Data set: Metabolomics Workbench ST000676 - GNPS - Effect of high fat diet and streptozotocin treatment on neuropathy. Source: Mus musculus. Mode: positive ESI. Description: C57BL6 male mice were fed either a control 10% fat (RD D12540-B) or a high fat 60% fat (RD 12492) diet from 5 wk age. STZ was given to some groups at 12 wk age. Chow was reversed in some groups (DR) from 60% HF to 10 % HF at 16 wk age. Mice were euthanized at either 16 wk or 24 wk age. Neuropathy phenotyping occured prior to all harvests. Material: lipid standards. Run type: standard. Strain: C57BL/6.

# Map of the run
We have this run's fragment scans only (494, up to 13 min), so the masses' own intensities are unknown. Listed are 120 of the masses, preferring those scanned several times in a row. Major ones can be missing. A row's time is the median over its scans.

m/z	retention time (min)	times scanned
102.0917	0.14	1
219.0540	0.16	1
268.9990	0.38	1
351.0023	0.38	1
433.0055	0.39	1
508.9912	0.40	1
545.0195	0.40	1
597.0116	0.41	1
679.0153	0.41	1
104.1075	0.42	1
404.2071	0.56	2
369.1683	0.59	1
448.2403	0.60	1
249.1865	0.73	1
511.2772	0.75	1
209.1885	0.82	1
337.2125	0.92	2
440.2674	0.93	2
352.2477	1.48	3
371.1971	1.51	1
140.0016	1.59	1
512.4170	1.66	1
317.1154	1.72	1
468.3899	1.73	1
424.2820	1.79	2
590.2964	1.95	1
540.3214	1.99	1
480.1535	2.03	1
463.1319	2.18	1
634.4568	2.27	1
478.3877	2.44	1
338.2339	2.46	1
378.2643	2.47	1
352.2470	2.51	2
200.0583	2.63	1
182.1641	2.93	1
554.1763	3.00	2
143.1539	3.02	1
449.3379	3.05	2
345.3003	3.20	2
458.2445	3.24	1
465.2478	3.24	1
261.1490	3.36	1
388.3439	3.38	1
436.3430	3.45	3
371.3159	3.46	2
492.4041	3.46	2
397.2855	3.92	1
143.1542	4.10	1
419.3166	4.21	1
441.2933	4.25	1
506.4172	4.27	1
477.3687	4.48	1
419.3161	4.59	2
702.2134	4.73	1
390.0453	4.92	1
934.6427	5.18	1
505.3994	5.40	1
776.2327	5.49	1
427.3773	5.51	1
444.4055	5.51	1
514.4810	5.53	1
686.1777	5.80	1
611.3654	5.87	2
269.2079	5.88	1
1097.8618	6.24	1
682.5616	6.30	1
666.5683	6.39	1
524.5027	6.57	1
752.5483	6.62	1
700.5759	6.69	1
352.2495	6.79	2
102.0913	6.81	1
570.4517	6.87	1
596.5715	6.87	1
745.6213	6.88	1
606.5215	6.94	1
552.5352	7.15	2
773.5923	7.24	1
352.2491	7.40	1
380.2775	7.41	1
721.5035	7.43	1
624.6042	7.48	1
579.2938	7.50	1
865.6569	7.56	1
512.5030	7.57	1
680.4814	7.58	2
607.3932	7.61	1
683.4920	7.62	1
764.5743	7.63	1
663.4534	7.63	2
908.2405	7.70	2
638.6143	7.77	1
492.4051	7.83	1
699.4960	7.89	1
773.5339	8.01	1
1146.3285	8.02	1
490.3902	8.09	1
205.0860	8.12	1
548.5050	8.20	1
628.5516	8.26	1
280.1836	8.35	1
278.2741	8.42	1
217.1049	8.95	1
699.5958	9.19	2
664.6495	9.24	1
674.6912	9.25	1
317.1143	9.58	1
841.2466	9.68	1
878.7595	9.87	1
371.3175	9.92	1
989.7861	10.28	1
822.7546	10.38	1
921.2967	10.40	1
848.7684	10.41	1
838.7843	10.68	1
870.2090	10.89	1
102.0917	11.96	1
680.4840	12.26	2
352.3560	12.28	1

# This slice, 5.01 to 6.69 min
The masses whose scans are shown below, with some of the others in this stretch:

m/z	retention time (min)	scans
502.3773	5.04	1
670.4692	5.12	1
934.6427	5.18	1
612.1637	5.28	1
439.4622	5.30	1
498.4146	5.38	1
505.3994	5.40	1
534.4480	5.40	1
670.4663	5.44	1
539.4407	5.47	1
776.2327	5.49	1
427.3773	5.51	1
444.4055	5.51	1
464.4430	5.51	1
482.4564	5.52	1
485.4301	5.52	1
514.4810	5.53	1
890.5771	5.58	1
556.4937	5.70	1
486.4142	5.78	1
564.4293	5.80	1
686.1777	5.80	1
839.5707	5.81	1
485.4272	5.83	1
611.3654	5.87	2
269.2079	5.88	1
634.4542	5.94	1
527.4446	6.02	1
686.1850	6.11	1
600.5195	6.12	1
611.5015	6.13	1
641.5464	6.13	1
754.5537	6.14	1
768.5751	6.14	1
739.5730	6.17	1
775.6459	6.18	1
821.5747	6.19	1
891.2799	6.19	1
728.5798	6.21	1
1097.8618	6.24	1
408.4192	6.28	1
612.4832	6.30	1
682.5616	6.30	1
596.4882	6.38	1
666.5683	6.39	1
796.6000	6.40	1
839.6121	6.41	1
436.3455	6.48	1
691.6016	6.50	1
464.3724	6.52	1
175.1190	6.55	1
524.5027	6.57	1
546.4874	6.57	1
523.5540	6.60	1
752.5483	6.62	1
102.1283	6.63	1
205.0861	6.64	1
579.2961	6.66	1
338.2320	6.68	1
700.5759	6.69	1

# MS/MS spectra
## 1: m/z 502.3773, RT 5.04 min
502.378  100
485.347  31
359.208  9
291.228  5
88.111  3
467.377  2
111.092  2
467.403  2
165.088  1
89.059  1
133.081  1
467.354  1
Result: [M+NH4]+ of C27H48O7; a weak lead is CCCCCCC(C)(C)c1ccc(OCCOCCOCCOCCOCCOCCO)cc1 or something close to it. Confidence 0.51. Likely class: Benzene and substituted derivatives.
Peak assignments:
- 502.378 = precursor
- 485.347 = C27H49O7+ (loss of NH3)
- 359.208 = C18H31O7+
Ranked candidates for C27H48O7 [M+NH4]+:
- CCCCCCC(C)(C)c1ccc(OCCOCCOCCOCCOCCOCCO)cc1, p=0.36
- CCCCCCCCCc1ccc(OCCOCCOCCOCCOCCOCCO)cc1, p=0.13
- CCC(C)CCC(CC)c1ccc(OCCOCCOCCOCCOCCOCCO)cc1, p=0.04
- other, p=0.47

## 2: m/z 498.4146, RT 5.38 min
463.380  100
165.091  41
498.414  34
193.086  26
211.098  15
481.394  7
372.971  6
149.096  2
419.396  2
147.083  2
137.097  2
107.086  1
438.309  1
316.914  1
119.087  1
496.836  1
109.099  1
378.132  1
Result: Likely formula C29H52O5 ([M+NH4]+, ion C29H56NO5+). Confidence 0.98.
Peak assignments:
- 498.414 = precursor
- 463.380 = C29H51O4+ (loss of H2O + NH3)
- 211.098 = C11H15O4+
- 193.086 = C11H13O3+
- 165.091 = C10H13O2+

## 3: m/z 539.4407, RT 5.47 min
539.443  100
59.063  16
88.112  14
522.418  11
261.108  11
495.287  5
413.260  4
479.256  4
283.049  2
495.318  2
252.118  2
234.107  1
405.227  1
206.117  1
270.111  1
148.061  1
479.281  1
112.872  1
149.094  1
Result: Best ion formula, uncertain: C31H59N2O5+. Another ion of the same compound would help confirm this.

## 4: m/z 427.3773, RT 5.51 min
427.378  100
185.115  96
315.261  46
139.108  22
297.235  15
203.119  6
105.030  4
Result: Ion formula C26H51O4+; adduct and structure open. This scan alone may not settle the call.

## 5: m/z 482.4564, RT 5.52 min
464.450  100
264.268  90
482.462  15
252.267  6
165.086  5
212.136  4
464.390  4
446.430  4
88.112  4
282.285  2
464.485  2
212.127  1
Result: Ion formula C30H60NO3+; adduct and structure open. This scan alone may not settle the call.

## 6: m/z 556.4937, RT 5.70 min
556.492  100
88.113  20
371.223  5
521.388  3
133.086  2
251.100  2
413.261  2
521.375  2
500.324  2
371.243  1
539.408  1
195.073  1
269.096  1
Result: Fragments with one fitting formula: 88.113 C5H14N+. Tentative formulas, best first: C33H66NO5+, score 0.12. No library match.

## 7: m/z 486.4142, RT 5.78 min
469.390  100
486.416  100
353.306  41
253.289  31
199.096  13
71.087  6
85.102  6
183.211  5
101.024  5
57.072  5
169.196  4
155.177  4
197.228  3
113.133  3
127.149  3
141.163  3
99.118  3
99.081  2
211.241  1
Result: Likely formula C28H52O5 ([M+NH4]+, ion C28H56NO5+). Confidence 0.97.
Peak assignments:
- 486.416 = precursor
- 469.390 = C28H53O5+ (loss of NH3)
- 353.306 = C22H41O3+
- 253.289 = C18H37+
- 199.096 = C10H15O4+
- 183.211 = C13H27+
- 169.196 = C12H25+
- 101.024 = C4H5O3+
- 85.102 = C6H13+
- 71.087 = C5H11+

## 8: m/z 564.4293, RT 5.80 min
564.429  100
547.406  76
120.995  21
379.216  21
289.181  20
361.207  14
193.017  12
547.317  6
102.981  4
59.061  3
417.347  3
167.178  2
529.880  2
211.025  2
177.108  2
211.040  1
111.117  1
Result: [M+NH4]+ of C30H58O6S; a weak lead is Propanoic acid, 3,3'-sulfonylbis-, didodecyl ester, CCCCCCCCCCCCOC(=O)CCS(=O)(=O)CCC(=O)OCCCCCCCCCCCC or something close to it. Confidence 0.61.
Peak assignments:
- 564.429 = precursor
- 547.406 = C30H59O6S+ (loss of NH3)
- 379.216 = C18H35O6S+
- 193.017 = C6H9O5S+
- 120.995 = C3H5O3S+

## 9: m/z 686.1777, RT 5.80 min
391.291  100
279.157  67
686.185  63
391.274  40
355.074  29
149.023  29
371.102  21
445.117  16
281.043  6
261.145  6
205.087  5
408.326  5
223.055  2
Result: Likely siloxane background ion. This scan alone may not settle the call. Confidence 0.89.

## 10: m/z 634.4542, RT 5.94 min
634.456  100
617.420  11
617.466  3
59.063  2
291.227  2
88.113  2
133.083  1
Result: Best ion formula, uncertain: C33H64NO10+. This spectrum alone may not be enough to confirm it.

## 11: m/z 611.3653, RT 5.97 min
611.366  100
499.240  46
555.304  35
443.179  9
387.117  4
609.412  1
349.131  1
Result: Best ion formula, uncertain: C40H52O3P+. Confidence 0.66. Likely class: Benzene and substituted derivatives.
Peak assignments:
- 611.366 = precursor
- 555.304 = C36H44O3P+ (loss of C4H8)
- 499.240 = C32H36O3P+
- 443.179 = C28H28O3P+
- 387.117 = C24H20O3P+
Ranked candidates for C40H51O3P [M+H]+:
- CC(C)(C)c1ccc(OP(Oc2ccc(-c3ccccc3)cc2)Oc2ccc(C(C)(C)C)cc2C(C)(C)C)c(C(C)(C)C)c1 (in silico), p=0.10
- other, p=0.90

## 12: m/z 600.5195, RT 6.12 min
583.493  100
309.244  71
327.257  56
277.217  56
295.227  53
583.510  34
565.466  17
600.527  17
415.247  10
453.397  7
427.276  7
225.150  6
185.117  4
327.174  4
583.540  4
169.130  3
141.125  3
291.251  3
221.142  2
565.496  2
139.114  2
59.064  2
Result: Best ion formula, uncertain: C35H70NO6+. Confidence 0.74.
Peak assignments:
- 583.493 = C35H67O6+ (loss of NH3)
- 453.397 = C28H53O4+
- 309.244 = C19H33O3+
- 295.227 = C18H31O3+
- 277.217 = C18H29O2+
- 185.117 = C10H17O3+

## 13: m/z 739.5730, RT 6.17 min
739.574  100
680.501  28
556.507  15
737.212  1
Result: Likely formula C40H81N2O6P ([M+Na]+, ion C40H81N2NaO6P+). Confidence 0.89. Likely class: Sphingolipids.
Peak assignments:
- 739.574 = precursor
- 680.501 = C37H72NNaO6P+ (loss of C3H9N)

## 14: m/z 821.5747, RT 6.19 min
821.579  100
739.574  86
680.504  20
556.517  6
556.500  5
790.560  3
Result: Tentatively the lipid PC 38:7 (C46H78NO8P, [M+NH4]+). This scan alone may not settle the call. Confidence 0.56.
Peak assignments:
- 821.579 = precursor
- 739.574 = C42H80N2O6P+ (loss of C4H2O2)

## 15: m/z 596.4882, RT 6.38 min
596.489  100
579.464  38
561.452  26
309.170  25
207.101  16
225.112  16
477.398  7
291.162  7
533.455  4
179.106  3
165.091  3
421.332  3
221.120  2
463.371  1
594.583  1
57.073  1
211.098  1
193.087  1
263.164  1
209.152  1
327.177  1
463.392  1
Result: Best ion formula, uncertain: C35H66NO6+. Confidence 0.66.
Peak assignments:
- 596.489 = precursor
- 579.464 = C35H63O6+ (loss of NH3)
- 561.452 = C35H61O5+ (loss of H2O + NH3)
- 533.455 = C34H61O4+ (loss of CH5NO2)
- 421.332 = C26H45O4+
- 309.170 = C17H25O5+
- 225.112 = C12H17O4+
- 207.101 = C12H15O3+
- 179.106 = C11H15O2+
- 165.091 = C10H13O2+

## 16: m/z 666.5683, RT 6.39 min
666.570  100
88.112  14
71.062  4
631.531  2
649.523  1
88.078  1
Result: Neutral losses: H2O + NH3 to 631.531. Fragments with one fitting formula: 88.112 C5H14N+. Tentative formulas, best first: C40H76NO6+, score 0.21. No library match.

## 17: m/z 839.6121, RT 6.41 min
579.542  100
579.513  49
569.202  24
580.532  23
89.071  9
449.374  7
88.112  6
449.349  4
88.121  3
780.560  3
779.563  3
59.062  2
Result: Fragments with one fitting formula: 89.071 C3H9N2O+, 88.112 C5H14N+. Formula: undetermined. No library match.

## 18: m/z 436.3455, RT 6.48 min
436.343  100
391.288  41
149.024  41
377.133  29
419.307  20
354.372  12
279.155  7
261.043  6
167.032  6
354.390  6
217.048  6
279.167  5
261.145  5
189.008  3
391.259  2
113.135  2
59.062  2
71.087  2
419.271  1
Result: Ion formula C26H46NO4+; adduct and structure open. This scan alone may not settle the call.

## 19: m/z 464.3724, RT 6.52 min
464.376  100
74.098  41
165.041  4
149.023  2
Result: Best ion formula, uncertain: C28H50NO4+. This scan alone may not settle the call.

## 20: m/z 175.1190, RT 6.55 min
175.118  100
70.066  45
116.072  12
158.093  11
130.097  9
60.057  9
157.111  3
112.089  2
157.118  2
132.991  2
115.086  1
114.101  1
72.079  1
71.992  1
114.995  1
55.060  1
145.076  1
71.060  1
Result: Ion formula C6H15N4O2+; adduct and structure open. This scan alone may not settle the call.

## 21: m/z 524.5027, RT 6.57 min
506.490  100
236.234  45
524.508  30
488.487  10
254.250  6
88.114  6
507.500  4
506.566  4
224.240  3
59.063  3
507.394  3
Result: Best ion formula, uncertain: C33H66NO3+. Another ion of the same compound would help confirm this. Confidence 0.76.
Peak assignments:
- 524.508 = precursor
- 506.490 = C33H64NO2+ (loss of H2O)
- 254.250 = C16H32NO+

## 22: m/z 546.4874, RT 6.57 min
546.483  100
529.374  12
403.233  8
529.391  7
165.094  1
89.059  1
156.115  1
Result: Ion formula C33H65NNaO3+; adduct and structure open. Another ion of the same compound would help confirm this.

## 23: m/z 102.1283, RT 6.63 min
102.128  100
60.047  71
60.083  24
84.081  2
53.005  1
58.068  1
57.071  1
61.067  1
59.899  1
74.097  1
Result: Best ion formula, uncertain: C6H16N+.

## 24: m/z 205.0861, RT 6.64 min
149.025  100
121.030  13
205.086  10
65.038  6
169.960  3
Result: Ion formula C12H13O3+; adduct and structure open. This scan alone may not settle the call.

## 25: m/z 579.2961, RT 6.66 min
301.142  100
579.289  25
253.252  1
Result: Best ion formula, uncertain: C32H44NaO8+. Confidence 0.58.

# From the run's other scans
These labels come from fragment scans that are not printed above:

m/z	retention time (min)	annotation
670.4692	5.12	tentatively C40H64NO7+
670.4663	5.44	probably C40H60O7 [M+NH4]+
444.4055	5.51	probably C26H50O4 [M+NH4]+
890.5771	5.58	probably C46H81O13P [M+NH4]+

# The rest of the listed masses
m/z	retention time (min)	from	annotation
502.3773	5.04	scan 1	tentatively CCCCCCC(C)(C)c1ccc(OCCOCCOCCOCCOCCOCCO)cc1 or an isomer, C27H48O7 [M+NH4]+, usually a lab contaminant
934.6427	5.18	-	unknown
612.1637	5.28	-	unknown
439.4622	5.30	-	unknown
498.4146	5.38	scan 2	probably C29H52O5 [M+NH4]+
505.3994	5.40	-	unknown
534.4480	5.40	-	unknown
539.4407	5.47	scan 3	tentatively C31H59N2O5+
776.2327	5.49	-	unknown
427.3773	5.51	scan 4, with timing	probably [M+H]+ of the molecule that gives 444.4055 (C26H50O4)
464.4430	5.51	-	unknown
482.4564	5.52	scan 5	probably C30H60NO3+
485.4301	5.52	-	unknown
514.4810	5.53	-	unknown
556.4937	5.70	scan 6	unknown
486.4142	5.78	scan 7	probably C28H52O5 [M+NH4]+
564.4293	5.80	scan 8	tentatively Propanoic acid, 3,3'-sulfonylbis-, didodecyl ester or an isomer, C30H58O6S [M+NH4]+, usually a lab contaminant
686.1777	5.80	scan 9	probably a siloxane background ion
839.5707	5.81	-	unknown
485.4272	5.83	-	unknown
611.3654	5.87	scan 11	tentatively C40H52O3P+
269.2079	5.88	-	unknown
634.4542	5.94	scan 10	tentatively C33H64NO10+
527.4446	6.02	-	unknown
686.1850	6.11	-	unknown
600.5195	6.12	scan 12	tentatively C35H70NO6+
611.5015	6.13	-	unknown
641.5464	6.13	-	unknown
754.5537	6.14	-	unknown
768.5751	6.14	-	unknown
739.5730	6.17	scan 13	probably C40H81N2O6P [M+Na]+
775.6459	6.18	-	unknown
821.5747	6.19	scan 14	tentatively PC 38:7, C46H78NO8P [M+NH4]+
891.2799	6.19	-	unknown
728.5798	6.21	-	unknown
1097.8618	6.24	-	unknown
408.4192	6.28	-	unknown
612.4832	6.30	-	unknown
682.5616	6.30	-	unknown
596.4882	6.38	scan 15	tentatively C35H66NO6+
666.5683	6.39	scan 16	unknown
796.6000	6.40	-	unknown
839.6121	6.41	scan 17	unknown
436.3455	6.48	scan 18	probably C26H46NO4+
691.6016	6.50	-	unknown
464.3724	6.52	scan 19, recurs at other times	tentatively C28H50NO4+ (perhaps background, or a peak's tail)
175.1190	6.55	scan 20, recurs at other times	probably C6H15N4O2+ (perhaps background, or a peak's tail)
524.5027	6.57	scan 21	tentatively C33H66NO3+
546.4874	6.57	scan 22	probably C33H65NNaO3+
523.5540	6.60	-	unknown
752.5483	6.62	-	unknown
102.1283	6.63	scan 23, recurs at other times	tentatively C6H16N+ (perhaps background, or a peak's tail)
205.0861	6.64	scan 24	probably C12H13O3+
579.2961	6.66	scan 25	tentatively C32H44NaO8+
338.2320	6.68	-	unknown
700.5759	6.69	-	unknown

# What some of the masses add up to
- At 5.51 min, 2 masses probably come from one molecule, C26H50O4: 444.4055 [M+NH4]+ and 427.3773 [M+H]+.